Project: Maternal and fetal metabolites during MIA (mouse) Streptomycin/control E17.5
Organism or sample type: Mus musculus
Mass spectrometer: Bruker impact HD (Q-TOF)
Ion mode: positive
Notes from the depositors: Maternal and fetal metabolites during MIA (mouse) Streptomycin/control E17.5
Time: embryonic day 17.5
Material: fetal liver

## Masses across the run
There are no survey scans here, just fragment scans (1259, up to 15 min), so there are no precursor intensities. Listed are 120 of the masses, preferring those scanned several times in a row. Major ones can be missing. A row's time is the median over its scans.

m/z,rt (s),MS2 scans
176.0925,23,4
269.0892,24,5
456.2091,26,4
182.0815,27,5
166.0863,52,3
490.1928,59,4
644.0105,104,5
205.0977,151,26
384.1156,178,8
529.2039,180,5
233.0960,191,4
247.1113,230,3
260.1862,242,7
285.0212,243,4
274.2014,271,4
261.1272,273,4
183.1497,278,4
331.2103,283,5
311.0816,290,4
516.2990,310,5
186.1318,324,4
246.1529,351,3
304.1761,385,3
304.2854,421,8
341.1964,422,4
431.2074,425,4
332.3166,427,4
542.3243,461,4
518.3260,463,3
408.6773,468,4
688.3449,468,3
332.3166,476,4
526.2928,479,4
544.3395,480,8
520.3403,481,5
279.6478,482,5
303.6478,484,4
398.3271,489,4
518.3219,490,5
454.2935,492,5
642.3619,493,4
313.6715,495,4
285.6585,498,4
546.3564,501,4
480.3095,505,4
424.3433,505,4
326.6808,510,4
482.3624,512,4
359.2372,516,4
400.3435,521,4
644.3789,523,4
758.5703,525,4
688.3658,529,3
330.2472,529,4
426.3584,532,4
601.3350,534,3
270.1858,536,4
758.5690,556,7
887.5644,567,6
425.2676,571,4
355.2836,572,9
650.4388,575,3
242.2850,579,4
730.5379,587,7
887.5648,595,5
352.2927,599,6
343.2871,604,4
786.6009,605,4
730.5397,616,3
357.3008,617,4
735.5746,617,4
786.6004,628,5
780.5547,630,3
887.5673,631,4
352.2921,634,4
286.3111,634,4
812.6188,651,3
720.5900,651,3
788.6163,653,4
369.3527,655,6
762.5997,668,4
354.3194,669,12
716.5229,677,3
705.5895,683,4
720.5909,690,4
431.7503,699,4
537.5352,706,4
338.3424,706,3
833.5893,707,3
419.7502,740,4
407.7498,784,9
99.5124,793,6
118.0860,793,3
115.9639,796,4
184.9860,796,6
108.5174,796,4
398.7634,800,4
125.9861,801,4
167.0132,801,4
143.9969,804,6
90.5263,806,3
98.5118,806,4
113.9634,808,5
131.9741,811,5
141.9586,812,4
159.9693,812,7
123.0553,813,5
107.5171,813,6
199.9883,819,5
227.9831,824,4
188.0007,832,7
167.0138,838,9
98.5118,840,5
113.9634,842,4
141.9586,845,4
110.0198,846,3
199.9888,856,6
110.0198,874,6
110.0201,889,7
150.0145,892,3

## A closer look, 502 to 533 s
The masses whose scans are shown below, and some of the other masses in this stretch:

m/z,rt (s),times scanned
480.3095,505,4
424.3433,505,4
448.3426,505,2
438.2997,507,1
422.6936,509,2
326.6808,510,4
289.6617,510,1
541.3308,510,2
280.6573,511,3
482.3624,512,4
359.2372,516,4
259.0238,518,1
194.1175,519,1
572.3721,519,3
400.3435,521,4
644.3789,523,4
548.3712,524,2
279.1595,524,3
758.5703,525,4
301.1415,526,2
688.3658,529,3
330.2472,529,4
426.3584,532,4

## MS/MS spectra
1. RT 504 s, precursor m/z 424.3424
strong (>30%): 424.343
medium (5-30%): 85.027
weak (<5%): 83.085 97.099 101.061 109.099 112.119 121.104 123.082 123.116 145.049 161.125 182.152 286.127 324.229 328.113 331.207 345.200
Ion formula C25H46NO4+; adduct and structure open. Confidence 0.95.
Peak formulas, by exact mass:
- m/z 83.085 C6H11+
- m/z 85.027 C4H5O2+
- m/z 101.061 C5H9O2+
- m/z 123.116 C9H15+
- m/z 145.049 C6H9O4+
- m/z 424.343 C25H46NO4+ (precursor)

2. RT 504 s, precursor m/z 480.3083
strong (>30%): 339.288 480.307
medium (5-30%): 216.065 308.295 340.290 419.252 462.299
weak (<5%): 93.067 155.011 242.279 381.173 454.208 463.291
Level 3: LPE 18:1 | C23H46NO7P | [M+H]+.
Peak formulas, by exact mass:
- m/z 308.295 C20H38NO+ (loss of C3H9O6P)
- m/z 339.288 C21H39O3+ (loss of C2H8NO4P)
- m/z 462.299 C23H45NO6P+ (loss of H2O)
- m/z 480.307 C23H47NO7P+ (precursor)

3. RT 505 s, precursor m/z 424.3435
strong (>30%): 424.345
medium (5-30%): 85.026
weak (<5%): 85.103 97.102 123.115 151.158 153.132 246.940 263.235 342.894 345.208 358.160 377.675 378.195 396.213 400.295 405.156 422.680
Ion formula C25H46NO4+; adduct and structure open. This scan alone may not settle the call.

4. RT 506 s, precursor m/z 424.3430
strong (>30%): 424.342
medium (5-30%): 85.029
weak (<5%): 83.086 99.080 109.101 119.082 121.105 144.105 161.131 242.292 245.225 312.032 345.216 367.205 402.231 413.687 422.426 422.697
Ion formula C25H46NO4+; adduct and structure open.

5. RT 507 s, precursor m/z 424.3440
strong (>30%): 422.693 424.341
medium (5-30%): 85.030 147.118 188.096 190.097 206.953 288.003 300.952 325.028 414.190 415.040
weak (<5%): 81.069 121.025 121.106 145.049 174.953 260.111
Ion formula C25H46NO4+; adduct and structure open. This scan alone may not settle the call.

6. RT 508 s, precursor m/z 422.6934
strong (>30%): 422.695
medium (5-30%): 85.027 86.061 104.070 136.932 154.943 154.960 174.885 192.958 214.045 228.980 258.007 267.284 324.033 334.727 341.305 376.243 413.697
Fragments with one fitting formula: 104.070 C4H10NO2+, 86.061 C4H8NO+. No formula scored well. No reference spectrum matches.

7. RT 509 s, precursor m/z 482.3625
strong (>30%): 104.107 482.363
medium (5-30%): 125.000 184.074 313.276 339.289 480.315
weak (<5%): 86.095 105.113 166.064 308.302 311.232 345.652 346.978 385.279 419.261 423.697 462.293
Probably LPC O-16:0, C24H52NO6P, as [M+H]+. This scan alone may not settle the call. Confidence 0.70.
Peak formulas, by exact mass:
- m/z 86.095 C5H12N+
- m/z 104.107 C5H14NO+
- m/z 125.000 C2H6O4P+
- m/z 184.074 C5H15NO4P+
- m/z 313.276 C19H37O3+
- m/z 339.289 C21H39O3+
- m/z 482.363 C24H53NO6P+ (precursor)

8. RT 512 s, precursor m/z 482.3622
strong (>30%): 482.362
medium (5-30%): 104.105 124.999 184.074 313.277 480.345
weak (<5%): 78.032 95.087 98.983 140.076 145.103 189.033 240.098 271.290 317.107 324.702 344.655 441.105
Ion formula C24H53NO6P+; adduct and structure open. This scan alone may not settle the call. Confidence 0.97.
Peak formulas, by exact mass:
- m/z 95.087 C7H11+
- m/z 124.999 C2H6O4P+
- m/z 184.074 C5H15NO4P+
- m/z 240.098 C8H19NO5P+
- m/z 482.362 C24H53NO6P+ (precursor)

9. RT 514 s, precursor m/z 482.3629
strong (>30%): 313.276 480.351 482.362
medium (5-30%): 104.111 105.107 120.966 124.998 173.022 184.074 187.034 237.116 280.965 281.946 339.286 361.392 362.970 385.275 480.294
Best ion formula, uncertain: C24H53NO6P+. This scan alone may not settle the call.

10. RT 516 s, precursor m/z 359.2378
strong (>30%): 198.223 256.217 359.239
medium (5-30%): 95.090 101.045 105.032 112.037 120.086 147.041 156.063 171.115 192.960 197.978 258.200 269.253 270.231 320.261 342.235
No formula scored well. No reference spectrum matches.

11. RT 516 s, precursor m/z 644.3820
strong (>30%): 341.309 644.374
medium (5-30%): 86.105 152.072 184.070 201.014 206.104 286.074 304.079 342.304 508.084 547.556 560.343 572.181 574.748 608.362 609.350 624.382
C29H59NO12P+; most likely C29H58NO12P as [M+H]+. No structure assigned. This scan alone may not settle the call. Confidence 0.76.
Structure candidates for C29H58NO12P [M+H]+, most likely first:
- CCCCCCCCCCCCCCCCCC(=O)OCC(O)COP(=O)(O)OCCNCC1(O)OCC(O)C(O)C1O (0.23)
- CCCCCCCCCCCCCCCCCC(=O)OC(CO)COP(=O)(O)OCCNCC1(O)OCC(O)C(O)C1O (0.12)
- something else (0.65)
Peak formulas, by exact mass:
- m/z 152.072 C8H10NO2+
- m/z 206.104 C8H16NO5+
- m/z 286.074 C15H12NO5+
- m/z 644.374 C29H59NO12P+ (precursor)

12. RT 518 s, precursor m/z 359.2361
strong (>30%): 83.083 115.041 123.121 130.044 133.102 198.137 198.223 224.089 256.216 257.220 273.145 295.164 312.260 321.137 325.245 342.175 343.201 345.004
Fragments with one fitting formula: 133.102 C10H13+. No formula scored well. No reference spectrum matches.

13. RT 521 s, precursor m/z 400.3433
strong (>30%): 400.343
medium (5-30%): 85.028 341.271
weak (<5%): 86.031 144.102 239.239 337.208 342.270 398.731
Level 3: CAR 16:0 | C23H45NO4 | [M+H]+. The spectrum gives chain length, not branching or attachment site.
Peak formulas, by exact mass:
- m/z 85.028 C4H5O2+
- m/z 144.102 C7H14NO2+
- m/z 239.239 C16H31O+ (loss of C7H15NO3)
- m/z 341.271 C20H37O4+ (loss of C3H9N)
- m/z 400.343 C23H46NO4+ (precursor)

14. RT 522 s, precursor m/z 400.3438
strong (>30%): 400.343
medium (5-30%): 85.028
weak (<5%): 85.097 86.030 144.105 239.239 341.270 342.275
Ion formula C23H46NO4+; adduct and structure open. Confidence 1.00.
Peak formulas, by exact mass:
- m/z 85.028 C4H5O2+
- m/z 239.239 C16H31O+ (loss of C7H15NO3)
- m/z 341.270 C20H37O4+ (loss of C3H9N)
- m/z 400.343 C23H46NO4+ (precursor)

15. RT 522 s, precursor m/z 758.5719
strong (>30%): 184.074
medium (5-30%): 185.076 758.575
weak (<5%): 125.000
Lipid: PC 34:2 (C42H80NO8P, [M+H]+).
Peak formulas, by exact mass:
- m/z 125.000 C2H6O4P+
- m/z 184.074 C5H15NO4P+
- m/z 758.575 C42H81NO8P+ (precursor)

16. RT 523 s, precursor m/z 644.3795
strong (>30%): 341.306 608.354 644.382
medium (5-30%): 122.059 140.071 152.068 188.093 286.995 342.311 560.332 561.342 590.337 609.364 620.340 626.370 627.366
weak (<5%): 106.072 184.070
C29H59NO12P+; most likely C29H58NO12P as [M+H]+. No structure assigned. Confidence 0.88.
Structure candidates for C29H58NO12P [M+H]+, most likely first:
- CCCCCCCCCCCCCCCCCC(=O)OCC(O)COP(=O)(O)OCCNCC1(O)OCC(O)C(O)C1O (0.28)
- CCCCCCCCCCCCCCCCCC(=O)OC(CO)COP(=O)(O)OCCNCC1(O)OCC(O)C(O)C1O (0.17)
- something else (0.55)
Peak formulas, by exact mass:
- m/z 122.059 C7H8NO+
- m/z 140.071 C7H10NO2+
- m/z 188.093 C8H14NO4+
- m/z 286.995 C10H8O8P+
- m/z 341.306 C21H41O3+
- m/z 561.342 C25H54O11P+ (loss of C4H5NO)
- m/z 608.354 C29H55NO10P+ (loss of 2 H2O)
- m/z 626.370 C29H57NO11P+ (loss of H2O)
- m/z 644.382 C29H59NO12P+ (precursor)

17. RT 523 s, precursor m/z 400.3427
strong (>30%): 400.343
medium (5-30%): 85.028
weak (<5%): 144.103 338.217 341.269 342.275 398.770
[M+H]+ of CAR 16:0, C23H45NO4 (rule-based lipid annotation). Branching and the place of the chain on the backbone are not determined.
Peak formulas, by exact mass:
- m/z 85.028 C4H5O2+
- m/z 144.103 C7H14NO2+
- m/z 341.269 C20H37O4+ (loss of C3H9N)
- m/z 400.343 C23H46NO4+ (precursor)

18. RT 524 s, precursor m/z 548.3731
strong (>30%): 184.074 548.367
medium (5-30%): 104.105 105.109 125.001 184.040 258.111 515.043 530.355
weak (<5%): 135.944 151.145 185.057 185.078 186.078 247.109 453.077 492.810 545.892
No formula scored well. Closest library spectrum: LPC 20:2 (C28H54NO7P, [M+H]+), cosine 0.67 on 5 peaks; too weak to name it.

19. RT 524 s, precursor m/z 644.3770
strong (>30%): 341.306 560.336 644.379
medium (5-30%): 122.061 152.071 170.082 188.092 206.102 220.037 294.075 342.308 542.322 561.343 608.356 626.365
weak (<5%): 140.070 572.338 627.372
C29H59NO12P+; most likely C29H58NO12P as [M+H]+. No structure assigned. Confidence 0.92.
Structure candidates for C29H58NO12P [M+H]+, most likely first:
- CCCCCCCCCCCCCCCCCC(=O)OCC(O)COP(=O)(O)OCCNCC1(O)OCC(O)C(O)C1O (0.29)
- CCCCCCCCCCCCCCCCCC(=O)OC(CO)COP(=O)(O)OCCNCC1(O)OCC(O)C(O)C1O (0.17)
- something else (0.54)
Peak formulas, by exact mass:
- m/z 122.061 C7H8NO+
- m/z 140.070 C7H10NO2+
- m/z 152.071 C8H10NO2+
- m/z 170.082 C8H12NO3+
- m/z 188.092 C8H14NO4+
- m/z 206.102 C8H16NO5+
- m/z 220.037 C7H11NO5P+
- m/z 341.306 C21H41O3+
- m/z 560.336 C28H51NO8P+
- m/z 561.343 C25H54O11P+ (loss of C4H5NO)
- m/z 572.338 C29H51NO8P+
- m/z 608.356 C29H55NO10P+ (loss of 2 H2O)
- m/z 626.365 C29H57NO11P+ (loss of H2O)
- m/z 644.379 C29H59NO12P+ (precursor)

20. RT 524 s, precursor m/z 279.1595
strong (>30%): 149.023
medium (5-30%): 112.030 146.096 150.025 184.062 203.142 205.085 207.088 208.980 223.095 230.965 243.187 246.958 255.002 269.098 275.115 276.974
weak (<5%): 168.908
Tentatively Dibutyl phthalate, CCCCOC(=O)c1ccccc1C(=O)OCCCC or a related isomer (C16H22O4, [M+H]+). Confidence 0.55. Class: Benzene and substituted derivatives.
Structure candidates for C16H22O4 [M+H]+, most likely first:
- Dibutyl phthalate, CCCCOC(=O)c1ccccc1C(=O)OCCCC (0.13)
- Butyl isobutyl phthalate, CCCCOC(=O)c1ccccc1C(=O)OCC(C)C (0.03)
- something else (0.84)
Peak formulas, by exact mass:
- m/z 149.023 C8H5O3+ (loss of C8H18O)
- m/z 203.142 C14H19O+ (loss of C2H4O3)
- m/z 205.085 C12H13O3+ (loss of C4H10O)

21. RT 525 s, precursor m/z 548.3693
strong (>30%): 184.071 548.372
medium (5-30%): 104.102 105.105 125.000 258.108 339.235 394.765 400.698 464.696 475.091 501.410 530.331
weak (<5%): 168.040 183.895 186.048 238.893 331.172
Ion formula C28H55NO7P+; adduct and structure open.

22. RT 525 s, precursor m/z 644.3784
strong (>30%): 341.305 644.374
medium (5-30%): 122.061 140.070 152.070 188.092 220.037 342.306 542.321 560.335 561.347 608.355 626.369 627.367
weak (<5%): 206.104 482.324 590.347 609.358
C29H59NO12P+; most likely C29H58NO12P as [M+H]+. No structure assigned. Confidence 0.92.
Structure candidates for C29H58NO12P [M+H]+, most likely first:
- CCCCCCCCCCCCCCCCCC(=O)OCC(O)COP(=O)(O)OCCNCC1(O)OCC(O)C(O)C1O (0.29)
- CCCCCCCCCCCCCCCCCC(=O)OC(CO)COP(=O)(O)OCCNCC1(O)OCC(O)C(O)C1O (0.17)
- something else (0.54)
Peak formulas, by exact mass:
- m/z 122.061 C7H8NO+
- m/z 140.070 C7H10NO2+
- m/z 152.070 C8H10NO2+
- m/z 188.092 C8H14NO4+
- m/z 206.104 C8H16NO5+
- m/z 220.037 C7H11NO5P+
- m/z 341.305 C21H41O3+
- m/z 482.324 C23H49NO7P+ (loss of C6H10O5)
- m/z 560.335 C28H51NO8P+
- m/z 590.347 C29H53NO9P+ (loss of 3 H2O)
- m/z 608.355 C29H55NO10P+ (loss of 2 H2O)
- m/z 626.369 C29H57NO11P+ (loss of H2O)
- m/z 644.374 C29H59NO12P+ (precursor)

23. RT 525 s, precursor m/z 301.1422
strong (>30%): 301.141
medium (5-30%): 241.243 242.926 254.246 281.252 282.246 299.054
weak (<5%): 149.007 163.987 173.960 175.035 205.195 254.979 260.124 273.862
Comes out with scan 20, and the two masses fit one molecule, C16H22O4, as [M+H]+ there and [M+Na]+ here. That would make the ion C16H22NaO4+.

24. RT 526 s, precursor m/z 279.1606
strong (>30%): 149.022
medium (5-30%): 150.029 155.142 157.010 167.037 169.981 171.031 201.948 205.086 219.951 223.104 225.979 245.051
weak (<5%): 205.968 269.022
C16H23O4+; most likely C16H22O4 as [M+H]+. No structure assigned. Confidence 0.85.
Structure candidates for C16H22O4 [M+H]+, most likely first:
- Dibutyl phthalate, CCCCOC(=O)c1ccccc1C(=O)OCCCC (0.17)
- Diisobutyl phthalate, CC(C)COC(=O)c1ccccc1C(=O)OCC(C)C (0.05)
- Octyl hydrogen phthalate, CCCCCCCCOC(=O)c1ccccc1C(=O)O (0.04)
- something else (0.74)
Peak formulas, by exact mass:
- m/z 149.022 C8H5O3+ (loss of C8H18O)
- m/z 155.142 C10H19O+ (loss of C6H4O3)
- m/z 205.086 C12H13O3+ (loss of C4H10O)

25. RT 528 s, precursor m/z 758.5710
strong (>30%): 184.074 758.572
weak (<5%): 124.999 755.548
[M+H]+ of PC 34:2, C42H80NO8P (rule-based lipid annotation).
Peak formulas, by exact mass:
- m/z 124.999 C2H6O4P+
- m/z 184.074 C5H15NO4P+
- m/z 758.572 C42H81NO8P+ (precursor)

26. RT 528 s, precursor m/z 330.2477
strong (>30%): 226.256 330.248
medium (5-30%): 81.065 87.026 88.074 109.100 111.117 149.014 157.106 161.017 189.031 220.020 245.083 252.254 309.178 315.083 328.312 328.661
Fragments with one fitting formula: 111.117 C8H15+. No formula scored well. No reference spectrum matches.

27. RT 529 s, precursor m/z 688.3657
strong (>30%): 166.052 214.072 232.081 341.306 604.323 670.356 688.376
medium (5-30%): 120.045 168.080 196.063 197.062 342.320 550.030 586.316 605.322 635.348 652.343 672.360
Neutral losses: H2O to 670.356, 2 H2O to 652.343. No formula scored well. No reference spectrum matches.

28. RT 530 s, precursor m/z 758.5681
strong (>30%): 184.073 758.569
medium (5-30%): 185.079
Lipid: PC 34:2 (C42H80NO8P, [M+H]+). Sum composition; the individual chains are not resolved.
Peak formulas, by exact mass:
- m/z 184.073 C5H15NO4P+
- m/z 758.569 C42H81NO8P+ (precursor)

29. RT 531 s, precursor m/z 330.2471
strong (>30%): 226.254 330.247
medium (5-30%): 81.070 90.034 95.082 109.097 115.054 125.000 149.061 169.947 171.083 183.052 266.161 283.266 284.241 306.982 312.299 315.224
Neutral losses: CH2O2 to 284.241. Fragments with one fitting formula: 115.054 C9H7+, 90.034 C6H4N+, 81.070 C6H9+. No formula scored well. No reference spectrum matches.

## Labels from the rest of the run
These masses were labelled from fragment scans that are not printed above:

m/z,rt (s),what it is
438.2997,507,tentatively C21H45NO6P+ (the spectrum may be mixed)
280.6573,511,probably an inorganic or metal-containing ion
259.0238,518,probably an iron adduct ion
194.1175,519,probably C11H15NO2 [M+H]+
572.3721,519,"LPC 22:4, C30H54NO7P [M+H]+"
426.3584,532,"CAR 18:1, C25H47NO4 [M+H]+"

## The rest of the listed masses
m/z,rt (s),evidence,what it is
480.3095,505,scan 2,"LPE 18:1, C23H46NO7P [M+H]+"
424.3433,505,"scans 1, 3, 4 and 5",C25H46NO4+
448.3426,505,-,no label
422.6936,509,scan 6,no label
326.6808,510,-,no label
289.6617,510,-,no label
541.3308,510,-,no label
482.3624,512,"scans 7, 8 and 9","likely LPC O-16:0, C24H52NO6P [M+H]+"
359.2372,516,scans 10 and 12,no label
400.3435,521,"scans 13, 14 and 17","CAR 16:0, C23H45NO4 [M+H]+"
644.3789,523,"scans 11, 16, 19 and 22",probably C29H58NO12P [M+H]+
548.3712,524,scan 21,probably C28H55NO7P+
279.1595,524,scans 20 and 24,"tentatively Dibutyl phthalate or an isomer, C16H22O4 [M+H]+, usually a lab contaminant"
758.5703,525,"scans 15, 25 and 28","PC 34:2, C42H80NO8P [M+H]+"
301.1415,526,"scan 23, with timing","probably [M+Na]+ of the molecule that gives 279.1595 (tentatively Dibutyl phthalate or an isomer), usually a lab contaminant"
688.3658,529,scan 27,no label
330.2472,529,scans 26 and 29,no label

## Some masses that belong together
- At 524 s, 2 masses probably come from one molecule, tentatively Dibutyl phthalate or an isomer (C16H22O4), usually a lab contaminant: 279.1595 [M+H]+ and 301.1415 [M+Na]+.